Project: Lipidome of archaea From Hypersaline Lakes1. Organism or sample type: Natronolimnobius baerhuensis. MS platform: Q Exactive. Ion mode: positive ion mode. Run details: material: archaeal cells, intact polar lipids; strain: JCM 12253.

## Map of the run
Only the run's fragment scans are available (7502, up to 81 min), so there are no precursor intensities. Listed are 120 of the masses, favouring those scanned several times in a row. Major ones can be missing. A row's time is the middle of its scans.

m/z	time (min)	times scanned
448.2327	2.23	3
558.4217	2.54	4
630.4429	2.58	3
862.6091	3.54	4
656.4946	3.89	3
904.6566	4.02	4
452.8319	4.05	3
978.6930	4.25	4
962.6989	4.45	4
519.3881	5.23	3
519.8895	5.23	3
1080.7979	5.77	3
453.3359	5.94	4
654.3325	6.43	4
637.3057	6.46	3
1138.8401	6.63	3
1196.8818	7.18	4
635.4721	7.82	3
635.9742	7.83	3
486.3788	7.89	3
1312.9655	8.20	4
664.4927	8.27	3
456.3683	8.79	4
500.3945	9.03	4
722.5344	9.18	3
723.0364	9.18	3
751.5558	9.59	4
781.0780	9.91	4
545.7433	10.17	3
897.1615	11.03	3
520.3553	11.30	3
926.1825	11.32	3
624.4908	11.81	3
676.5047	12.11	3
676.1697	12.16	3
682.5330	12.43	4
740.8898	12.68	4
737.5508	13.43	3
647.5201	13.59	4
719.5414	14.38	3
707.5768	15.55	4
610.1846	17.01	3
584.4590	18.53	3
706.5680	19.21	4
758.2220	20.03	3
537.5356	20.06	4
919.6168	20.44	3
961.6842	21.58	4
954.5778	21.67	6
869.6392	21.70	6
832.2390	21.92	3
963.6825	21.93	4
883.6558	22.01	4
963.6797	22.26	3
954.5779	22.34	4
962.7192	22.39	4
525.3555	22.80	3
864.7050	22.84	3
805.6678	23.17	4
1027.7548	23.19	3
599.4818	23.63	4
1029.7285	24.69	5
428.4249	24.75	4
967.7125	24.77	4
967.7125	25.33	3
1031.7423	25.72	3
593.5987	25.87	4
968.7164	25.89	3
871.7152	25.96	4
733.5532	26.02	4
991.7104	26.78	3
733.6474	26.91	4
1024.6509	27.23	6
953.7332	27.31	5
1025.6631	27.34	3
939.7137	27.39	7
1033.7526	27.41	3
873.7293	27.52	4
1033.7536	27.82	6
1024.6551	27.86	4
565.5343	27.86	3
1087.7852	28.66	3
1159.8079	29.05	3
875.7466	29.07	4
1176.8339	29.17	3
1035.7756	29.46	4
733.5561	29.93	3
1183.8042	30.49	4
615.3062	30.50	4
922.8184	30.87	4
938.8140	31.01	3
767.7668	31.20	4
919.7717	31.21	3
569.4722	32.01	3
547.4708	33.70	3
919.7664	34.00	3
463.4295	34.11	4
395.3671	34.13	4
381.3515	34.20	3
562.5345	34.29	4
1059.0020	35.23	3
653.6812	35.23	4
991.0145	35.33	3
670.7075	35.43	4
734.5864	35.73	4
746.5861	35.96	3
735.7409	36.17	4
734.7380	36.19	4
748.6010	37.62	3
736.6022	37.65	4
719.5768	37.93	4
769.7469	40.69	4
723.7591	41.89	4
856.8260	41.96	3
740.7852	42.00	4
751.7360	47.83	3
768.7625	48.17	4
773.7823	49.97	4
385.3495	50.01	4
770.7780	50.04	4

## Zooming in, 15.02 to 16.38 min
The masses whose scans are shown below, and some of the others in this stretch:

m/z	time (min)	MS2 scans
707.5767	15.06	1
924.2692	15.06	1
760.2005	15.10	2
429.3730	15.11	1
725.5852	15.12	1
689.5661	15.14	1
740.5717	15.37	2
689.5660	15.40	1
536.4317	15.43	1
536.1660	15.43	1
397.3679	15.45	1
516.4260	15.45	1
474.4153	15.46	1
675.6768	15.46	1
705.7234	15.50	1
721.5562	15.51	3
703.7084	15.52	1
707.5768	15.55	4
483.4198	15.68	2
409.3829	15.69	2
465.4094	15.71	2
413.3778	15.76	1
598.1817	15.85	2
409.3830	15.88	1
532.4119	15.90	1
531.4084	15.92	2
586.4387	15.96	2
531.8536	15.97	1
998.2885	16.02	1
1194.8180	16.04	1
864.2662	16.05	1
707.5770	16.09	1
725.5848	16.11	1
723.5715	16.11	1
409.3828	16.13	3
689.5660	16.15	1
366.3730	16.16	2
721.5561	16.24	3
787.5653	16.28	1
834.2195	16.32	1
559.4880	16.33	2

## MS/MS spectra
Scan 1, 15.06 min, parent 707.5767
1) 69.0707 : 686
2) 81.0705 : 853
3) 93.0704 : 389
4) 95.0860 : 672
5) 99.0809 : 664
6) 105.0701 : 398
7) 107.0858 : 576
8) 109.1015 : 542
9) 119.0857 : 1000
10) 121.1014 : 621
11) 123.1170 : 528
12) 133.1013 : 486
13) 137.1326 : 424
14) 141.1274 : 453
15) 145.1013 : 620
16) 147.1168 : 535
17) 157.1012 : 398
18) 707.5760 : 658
Low-mass fragments fit 119.0857 C9H11+, 99.0809 C6H11O+, 95.0860 C7H11+, 81.0705 C6H9+, 69.0707 C5H9+.

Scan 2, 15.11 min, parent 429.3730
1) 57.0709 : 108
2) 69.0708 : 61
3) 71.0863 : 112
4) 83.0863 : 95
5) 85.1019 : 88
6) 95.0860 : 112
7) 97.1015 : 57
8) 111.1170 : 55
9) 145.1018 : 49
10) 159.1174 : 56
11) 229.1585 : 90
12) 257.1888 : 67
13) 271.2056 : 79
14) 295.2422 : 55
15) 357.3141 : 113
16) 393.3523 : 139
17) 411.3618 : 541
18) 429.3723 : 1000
Losses from the precursor: 2 H2O to 393.3523. Fragment formulas: 393.3523 C29H45+, 95.0860 C7H11+, 71.0863 C5H11+, 57.0709 C4H9+. C29H49O2+; most likely C29H48O2 as [M+H]+. No structure assigned.

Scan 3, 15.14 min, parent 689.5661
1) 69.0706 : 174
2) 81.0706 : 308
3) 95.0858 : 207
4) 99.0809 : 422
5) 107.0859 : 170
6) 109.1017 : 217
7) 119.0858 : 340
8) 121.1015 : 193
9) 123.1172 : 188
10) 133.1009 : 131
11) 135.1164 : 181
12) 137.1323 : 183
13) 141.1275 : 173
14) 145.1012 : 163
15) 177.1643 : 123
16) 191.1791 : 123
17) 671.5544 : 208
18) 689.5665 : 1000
Low-mass fragments fit 119.0858 C9H11+, 109.1017 C8H13+, 99.0809 C6H11O+, 95.0858 C7H11+, 81.0706 C6H9+. Ranked ion formulas (unconfirmed): C50H73O+, score 0.66. Top candidate: [M+H]+ of C50H72O.

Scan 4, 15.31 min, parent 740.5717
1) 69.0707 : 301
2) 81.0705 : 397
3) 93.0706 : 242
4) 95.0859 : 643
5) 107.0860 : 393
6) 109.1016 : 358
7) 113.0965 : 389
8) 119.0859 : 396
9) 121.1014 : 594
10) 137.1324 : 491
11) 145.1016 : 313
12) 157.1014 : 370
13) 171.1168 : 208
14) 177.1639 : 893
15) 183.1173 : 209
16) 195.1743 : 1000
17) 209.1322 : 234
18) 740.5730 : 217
Low-mass fragments fit 121.1014 C9H13+, 119.0859 C9H11+, 107.0860 C8H11+, 95.0859 C7H11+, 81.0705 C6H9+.

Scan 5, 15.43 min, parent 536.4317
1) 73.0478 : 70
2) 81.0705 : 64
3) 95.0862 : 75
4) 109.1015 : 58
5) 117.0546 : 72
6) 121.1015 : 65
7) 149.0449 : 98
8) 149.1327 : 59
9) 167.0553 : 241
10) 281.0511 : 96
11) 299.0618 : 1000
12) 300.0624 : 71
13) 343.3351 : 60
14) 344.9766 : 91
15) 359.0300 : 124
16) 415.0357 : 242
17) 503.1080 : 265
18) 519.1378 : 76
Ion formula C32H58NO5+; adduct and structure open. A better scan would help confirm this. Much of the strong signal is not assigned to this ion.

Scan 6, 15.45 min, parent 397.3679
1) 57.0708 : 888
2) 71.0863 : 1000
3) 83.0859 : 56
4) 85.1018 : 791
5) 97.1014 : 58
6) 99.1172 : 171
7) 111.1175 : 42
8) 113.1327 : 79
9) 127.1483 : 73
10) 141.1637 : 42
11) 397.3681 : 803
A weak lead: MG 22:0, C25H50O4, [M+H-H2O]+. Confidence 0.53.

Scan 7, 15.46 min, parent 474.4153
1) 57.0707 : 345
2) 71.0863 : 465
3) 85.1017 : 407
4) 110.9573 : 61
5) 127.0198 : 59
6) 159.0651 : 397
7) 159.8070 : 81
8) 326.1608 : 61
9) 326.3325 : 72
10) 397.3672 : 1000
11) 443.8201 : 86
Fragment formulas: 159.0651 C7H11O4+, 85.1017 C6H13+, 71.0863 C5H11+, 57.0707 C4H9+. Ion formula probably C27H56NO5+. Confidence 0.71.

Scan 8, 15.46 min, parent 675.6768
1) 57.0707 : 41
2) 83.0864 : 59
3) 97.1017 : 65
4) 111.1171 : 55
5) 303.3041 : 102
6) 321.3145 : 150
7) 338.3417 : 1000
Assigned ions: 111.1171 C8H15+, 97.1017 C7H13+, 83.0864 C6H11+, 57.0707 C4H9+. Ion formula C44H87N2O2+; adduct and structure open.

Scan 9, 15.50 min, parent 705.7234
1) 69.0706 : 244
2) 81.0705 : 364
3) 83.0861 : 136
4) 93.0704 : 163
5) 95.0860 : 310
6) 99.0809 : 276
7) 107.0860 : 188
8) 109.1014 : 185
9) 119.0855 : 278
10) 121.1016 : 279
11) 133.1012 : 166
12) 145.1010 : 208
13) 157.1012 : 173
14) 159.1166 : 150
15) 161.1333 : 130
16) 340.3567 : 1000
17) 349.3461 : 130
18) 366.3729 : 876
Low-mass fragments fit 121.1016 C9H13+, 119.0855 C9H11+, 99.0809 C6H11O+, 95.0860 C7H11+, 81.0705 C6H9+.

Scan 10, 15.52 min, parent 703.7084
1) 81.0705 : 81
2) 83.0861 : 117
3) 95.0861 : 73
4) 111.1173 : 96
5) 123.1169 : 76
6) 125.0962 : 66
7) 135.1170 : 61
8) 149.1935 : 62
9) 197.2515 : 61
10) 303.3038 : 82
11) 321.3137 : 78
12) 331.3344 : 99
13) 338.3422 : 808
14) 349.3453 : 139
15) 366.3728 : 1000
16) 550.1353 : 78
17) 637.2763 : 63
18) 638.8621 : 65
Low-mass fragments fit 123.1169 C9H15+, 111.1173 C8H15+, 95.0861 C7H11+, 83.0861 C6H11+, 81.0705 C6H9+.

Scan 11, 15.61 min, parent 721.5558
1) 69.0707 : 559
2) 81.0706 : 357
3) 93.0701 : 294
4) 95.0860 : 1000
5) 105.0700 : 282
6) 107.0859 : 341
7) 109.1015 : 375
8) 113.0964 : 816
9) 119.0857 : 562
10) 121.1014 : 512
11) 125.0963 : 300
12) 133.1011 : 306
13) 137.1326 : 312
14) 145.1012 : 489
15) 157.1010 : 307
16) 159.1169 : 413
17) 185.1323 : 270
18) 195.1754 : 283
Low-mass fragments fit 121.1014 C9H13+, 119.0857 C9H11+, 113.0964 C7H13O+, 95.0860 C7H11+, 69.0707 C5H9+.

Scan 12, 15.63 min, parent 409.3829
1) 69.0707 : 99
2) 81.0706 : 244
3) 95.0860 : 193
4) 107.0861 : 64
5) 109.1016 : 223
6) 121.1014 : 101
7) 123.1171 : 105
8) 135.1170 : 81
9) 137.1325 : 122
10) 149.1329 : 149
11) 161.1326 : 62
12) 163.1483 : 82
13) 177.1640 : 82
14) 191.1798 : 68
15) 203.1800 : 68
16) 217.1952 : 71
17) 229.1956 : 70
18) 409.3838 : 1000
Fragments: 109.1016 C8H13+, 81.0706 C6H9+. Ion formula C30H49+; adduct and structure open. Confidence 1.00.

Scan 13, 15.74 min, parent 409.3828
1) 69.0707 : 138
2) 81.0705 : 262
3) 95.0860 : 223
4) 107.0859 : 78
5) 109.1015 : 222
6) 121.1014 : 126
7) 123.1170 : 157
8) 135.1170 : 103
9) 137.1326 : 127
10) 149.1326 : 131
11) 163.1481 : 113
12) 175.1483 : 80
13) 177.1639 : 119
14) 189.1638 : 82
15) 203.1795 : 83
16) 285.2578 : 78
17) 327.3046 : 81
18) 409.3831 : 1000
Ion formula C30H49+; adduct and structure open. A better scan would help confirm this. Confidence 0.95.

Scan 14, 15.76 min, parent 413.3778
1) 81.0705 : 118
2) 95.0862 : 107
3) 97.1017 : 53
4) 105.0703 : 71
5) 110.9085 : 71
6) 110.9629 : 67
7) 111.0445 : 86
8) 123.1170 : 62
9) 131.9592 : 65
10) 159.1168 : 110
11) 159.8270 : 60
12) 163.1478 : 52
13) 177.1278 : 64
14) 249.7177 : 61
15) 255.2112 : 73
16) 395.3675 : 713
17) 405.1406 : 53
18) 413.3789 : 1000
Ion formula C29H49O+; adduct and structure open. Confidence 0.98.
Structure candidates for C29H48O [M+H]+, most likely first:
  4alpha-Methylfecosterol, C=C(CCC(C)C1CCC2C3=C(CCC21C)C1(C)CCC(O)C(C)C1CC3)C(C)C (6%)
  4,4-dimethyl-8,14-cholestadien-3beta-ol, CC(C)CCCC(C)C1CC=C2C3=C(CCC21C)C1(C)CCC(O)C(C)(C)C1CC3 (5%)
  C=CCC(C)CCCC(C)C1CCC2C3=C(CCC21C)C1(C)CCC(O)CC1CC3 (5%)
  none of these (84%)

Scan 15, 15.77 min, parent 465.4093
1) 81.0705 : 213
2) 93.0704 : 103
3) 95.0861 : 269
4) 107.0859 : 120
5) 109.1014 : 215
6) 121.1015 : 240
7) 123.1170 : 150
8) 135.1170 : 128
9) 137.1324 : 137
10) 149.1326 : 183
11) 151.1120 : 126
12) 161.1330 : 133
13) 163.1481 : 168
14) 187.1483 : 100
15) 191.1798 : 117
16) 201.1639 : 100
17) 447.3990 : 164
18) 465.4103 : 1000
Ion formula C33H53O+; adduct and structure open. This ion alone may not settle the call. Confidence 0.96.

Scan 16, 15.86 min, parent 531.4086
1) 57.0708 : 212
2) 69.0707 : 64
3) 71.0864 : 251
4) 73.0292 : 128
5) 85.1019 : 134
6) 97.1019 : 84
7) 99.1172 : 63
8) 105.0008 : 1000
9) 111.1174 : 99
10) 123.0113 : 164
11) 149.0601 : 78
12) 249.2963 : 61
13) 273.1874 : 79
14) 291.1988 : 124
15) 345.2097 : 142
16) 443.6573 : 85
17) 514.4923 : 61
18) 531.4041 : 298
C30H58O5S, [M+H]+: C(CCCCCCCCC)CCOC(=O)CCSCCC(=O)OCCCCCCC(O)CCCCC or an isomer (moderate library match). Chain, branch and double-bond positions are not determined. Belongs to Organic acids and derivatives / Carboxylic acids and derivatives.

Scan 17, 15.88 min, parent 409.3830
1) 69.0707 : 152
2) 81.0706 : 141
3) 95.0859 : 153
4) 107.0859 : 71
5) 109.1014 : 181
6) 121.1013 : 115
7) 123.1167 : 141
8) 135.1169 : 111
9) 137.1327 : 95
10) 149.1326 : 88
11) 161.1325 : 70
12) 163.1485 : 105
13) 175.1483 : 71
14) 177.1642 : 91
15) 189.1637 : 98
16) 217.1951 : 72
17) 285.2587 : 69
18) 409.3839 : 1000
Ion formula C30H49+; adduct and structure open. Confidence 1.00.

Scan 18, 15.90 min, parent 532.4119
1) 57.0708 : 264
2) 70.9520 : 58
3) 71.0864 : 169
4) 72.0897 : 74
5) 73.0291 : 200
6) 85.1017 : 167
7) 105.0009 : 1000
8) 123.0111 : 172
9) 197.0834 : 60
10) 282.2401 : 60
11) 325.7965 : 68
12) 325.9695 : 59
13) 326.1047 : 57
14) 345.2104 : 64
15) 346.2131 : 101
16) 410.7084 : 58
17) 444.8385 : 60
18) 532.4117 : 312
[M+H]+ of C30H58O5S; probably CCCCCCCCCCCCOC(=O)CCSCCC(=O)OCCCCCCC(O)CCCCC or a near isomer. Confidence 0.79. Class: Carboxylic acids and derivatives. What was isolated is the M+1 isotope of that ion.

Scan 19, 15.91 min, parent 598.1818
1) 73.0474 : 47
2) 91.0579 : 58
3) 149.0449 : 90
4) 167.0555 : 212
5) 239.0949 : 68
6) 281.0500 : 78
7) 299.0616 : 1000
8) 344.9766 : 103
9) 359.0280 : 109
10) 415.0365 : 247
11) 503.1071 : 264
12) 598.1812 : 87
Likely siloxane background ion. Confidence 0.95.

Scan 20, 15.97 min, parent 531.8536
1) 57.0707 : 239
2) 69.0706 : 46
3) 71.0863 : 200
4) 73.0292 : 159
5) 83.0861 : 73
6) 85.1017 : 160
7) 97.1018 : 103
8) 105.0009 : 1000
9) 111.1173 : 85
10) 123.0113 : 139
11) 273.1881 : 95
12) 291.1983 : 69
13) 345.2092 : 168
Low-mass fragments fit 111.1173 C8H15+, 97.1018 C7H13+, 85.1017 C6H13+, 73.0292 C3H5O2+, 71.0863 C5H11+.

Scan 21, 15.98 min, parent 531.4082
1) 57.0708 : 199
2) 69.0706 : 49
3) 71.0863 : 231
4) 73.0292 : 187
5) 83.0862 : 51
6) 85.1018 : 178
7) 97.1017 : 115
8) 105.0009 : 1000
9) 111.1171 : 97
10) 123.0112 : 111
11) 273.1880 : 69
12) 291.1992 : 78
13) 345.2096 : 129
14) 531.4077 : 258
Level 3: C30H58O5S | [M+H]+ | CCCCCCCCCCCCOC(=O)CCSCCC(=O)OCCCCCCC(O)CCCCC or isomer The spectrum does not place double bonds or branches. (Organic acids and derivatives / Carboxylic acids and derivatives)

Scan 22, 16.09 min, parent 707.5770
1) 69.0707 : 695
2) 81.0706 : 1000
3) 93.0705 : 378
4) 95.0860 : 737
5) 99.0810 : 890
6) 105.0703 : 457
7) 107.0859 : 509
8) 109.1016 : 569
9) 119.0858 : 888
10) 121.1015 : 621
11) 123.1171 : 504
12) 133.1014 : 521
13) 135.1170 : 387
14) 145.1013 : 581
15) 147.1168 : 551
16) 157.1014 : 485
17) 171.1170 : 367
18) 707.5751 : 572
Low-mass fragments fit 119.0858 C9H11+, 99.0810 C6H11O+, 95.0860 C7H11+, 81.0706 C6H9+, 69.0707 C5H9+. Ranked ion formulas (unconfirmed): C50H75O2+, score 0.84; C38H79N2O9+, score 0.13. Top candidate: [M+H]+ of C50H74O2.

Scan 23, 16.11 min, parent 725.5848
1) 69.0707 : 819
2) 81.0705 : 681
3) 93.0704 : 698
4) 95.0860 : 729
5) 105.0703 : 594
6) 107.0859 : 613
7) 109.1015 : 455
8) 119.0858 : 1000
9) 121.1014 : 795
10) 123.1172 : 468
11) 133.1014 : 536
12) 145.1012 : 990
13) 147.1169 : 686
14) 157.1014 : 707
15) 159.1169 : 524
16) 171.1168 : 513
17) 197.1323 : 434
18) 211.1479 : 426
Low-mass fragments fit 145.1012 C11H13+, 121.1014 C9H13+, 119.0858 C9H11+, 95.0860 C7H11+, 69.0707 C5H9+.

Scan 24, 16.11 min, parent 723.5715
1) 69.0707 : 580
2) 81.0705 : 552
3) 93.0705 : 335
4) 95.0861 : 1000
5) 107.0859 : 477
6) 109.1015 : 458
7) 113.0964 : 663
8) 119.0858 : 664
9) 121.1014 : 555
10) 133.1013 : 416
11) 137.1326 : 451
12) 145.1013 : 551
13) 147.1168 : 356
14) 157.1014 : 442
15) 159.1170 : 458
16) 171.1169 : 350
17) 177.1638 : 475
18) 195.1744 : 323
Low-mass fragments fit 121.1014 C9H13+, 119.0858 C9H11+, 113.0964 C7H13O+, 95.0861 C7H11+, 69.0707 C5H9+.

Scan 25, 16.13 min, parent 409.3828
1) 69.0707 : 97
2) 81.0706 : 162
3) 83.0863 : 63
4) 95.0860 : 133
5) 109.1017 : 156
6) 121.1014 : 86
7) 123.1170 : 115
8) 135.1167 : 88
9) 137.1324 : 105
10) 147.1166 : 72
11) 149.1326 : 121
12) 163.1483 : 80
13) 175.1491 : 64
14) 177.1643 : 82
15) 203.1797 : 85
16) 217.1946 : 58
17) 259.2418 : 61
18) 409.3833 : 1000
Ion formula C30H49+; adduct and structure open. Confidence 1.00.

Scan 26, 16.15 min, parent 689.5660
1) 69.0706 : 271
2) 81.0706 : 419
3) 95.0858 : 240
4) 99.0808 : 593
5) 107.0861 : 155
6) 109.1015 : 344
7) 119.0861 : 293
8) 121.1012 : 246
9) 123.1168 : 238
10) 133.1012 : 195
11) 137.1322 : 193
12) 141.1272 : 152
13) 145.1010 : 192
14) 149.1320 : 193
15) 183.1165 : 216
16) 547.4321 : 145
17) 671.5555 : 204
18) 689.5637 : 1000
Low-mass fragments fit 119.0861 C9H11+, 109.1015 C8H13+, 99.0808 C6H11O+, 81.0706 C6H9+, 69.0706 C5H9+. Ranked ion formulas (unconfirmed): C50H73O+, score 0.74. Top candidate: [M+H]+ of C50H72O.

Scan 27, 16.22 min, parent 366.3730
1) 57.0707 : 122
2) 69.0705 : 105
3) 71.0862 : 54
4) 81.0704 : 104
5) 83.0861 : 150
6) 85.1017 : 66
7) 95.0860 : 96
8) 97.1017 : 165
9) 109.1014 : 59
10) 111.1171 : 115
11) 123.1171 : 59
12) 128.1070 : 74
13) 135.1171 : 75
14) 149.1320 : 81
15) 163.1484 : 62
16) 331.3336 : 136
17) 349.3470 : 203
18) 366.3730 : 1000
C24H48NO+; most likely C24H47NO as [M+H]+. No structure assigned. Confidence 0.93.

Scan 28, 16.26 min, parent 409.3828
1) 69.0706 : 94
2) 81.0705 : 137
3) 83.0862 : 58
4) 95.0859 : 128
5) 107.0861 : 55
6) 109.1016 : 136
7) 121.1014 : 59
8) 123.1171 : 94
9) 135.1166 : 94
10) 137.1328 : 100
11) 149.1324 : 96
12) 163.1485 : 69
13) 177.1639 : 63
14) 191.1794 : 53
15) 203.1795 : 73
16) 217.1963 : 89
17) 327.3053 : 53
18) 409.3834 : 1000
Assigned product ions: 149.1324 C11H17+, 137.1328 C10H17+, 123.1171 C9H15+, 109.1016 C8H13+, 95.0859 C7H11+, 81.0705 C6H9+. Ion formula C30H49+; adduct and structure open. Confidence 1.00.

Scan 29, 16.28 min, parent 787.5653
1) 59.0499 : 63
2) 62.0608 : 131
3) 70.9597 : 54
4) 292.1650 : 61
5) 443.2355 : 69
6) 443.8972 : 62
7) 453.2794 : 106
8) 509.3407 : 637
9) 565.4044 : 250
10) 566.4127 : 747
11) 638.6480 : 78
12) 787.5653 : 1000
Low-mass fragments fit 62.0608 C2H8NO+, 59.0499 C3H7O+.

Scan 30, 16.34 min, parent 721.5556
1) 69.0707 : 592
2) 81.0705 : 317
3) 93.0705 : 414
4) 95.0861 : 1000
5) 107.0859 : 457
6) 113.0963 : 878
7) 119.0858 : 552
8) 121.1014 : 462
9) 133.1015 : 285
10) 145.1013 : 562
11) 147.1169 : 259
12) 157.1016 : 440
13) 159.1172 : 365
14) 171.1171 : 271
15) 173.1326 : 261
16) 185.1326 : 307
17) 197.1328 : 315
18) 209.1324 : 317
Low-mass fragments fit 145.1013 C11H13+, 119.0858 C9H11+, 113.0963 C7H13O+, 95.0861 C7H11+, 69.0707 C5H9+. Ranked ion formulas (unconfirmed): C50H73O3+, score 0.69. Top candidate: [M+H]+ of C50H72O3.

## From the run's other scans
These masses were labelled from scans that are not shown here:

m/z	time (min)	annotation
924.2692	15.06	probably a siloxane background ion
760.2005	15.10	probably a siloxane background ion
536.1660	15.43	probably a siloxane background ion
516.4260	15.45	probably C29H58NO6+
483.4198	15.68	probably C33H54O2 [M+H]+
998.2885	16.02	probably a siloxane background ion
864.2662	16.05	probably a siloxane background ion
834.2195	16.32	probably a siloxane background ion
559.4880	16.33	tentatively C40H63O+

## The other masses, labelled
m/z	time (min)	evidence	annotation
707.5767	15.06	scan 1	not assigned
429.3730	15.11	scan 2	probably C29H48O2 [M+H]+
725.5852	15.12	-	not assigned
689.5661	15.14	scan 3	not assigned
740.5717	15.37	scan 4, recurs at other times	not assigned (perhaps background, or a peak's tail)
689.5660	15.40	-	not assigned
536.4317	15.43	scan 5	probably C32H58NO5+ (the spectrum may be mixed)
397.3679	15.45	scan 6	tentatively MG 22:0, C25H50O4 [M+H-H2O]+
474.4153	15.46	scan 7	tentatively C27H56NO5+
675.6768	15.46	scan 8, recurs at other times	probably C44H87N2O2+ (perhaps background, or a peak's tail)
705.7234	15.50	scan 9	not assigned
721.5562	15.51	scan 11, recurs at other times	not assigned (perhaps background, or a peak's tail)
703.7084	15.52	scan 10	not assigned
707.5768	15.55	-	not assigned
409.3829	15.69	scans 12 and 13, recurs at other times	C30H49+ (perhaps background, or a peak's tail)
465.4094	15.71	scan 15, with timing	probably [M+H-H2O]+ of the molecule that gives 483.4198 (C33H54O2)
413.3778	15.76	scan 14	C29H49O+
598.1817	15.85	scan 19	probably a siloxane background ion
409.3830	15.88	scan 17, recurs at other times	C30H49+ (perhaps background, or a peak's tail)
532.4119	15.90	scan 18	perhaps an isotope peak of C30H59O5S+
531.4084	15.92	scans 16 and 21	tentatively CCCCCCCCCCCCOC(=O)CCSCCC(=O)OCCCCCCC(O)CCCCC or an isomer, C30H58O5S [M+H]+, usually a lab contaminant
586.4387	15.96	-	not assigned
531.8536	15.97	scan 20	not assigned
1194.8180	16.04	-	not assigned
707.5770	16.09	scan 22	not assigned
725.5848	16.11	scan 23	not assigned
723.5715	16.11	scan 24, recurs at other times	not assigned (perhaps background, or a peak's tail)
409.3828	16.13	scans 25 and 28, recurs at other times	C30H49+ (perhaps background, or a peak's tail)
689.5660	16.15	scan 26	not assigned
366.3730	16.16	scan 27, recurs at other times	probably C24H47NO [M+H]+ (perhaps background, or a peak's tail)
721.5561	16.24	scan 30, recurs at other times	not assigned (perhaps background, or a peak's tail)
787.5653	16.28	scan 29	not assigned

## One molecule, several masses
- At 15.68 min, 2 masses probably come from one molecule, C33H54O2: 483.4198 [M+H]+ and 465.4094 [M+H-H2O]+.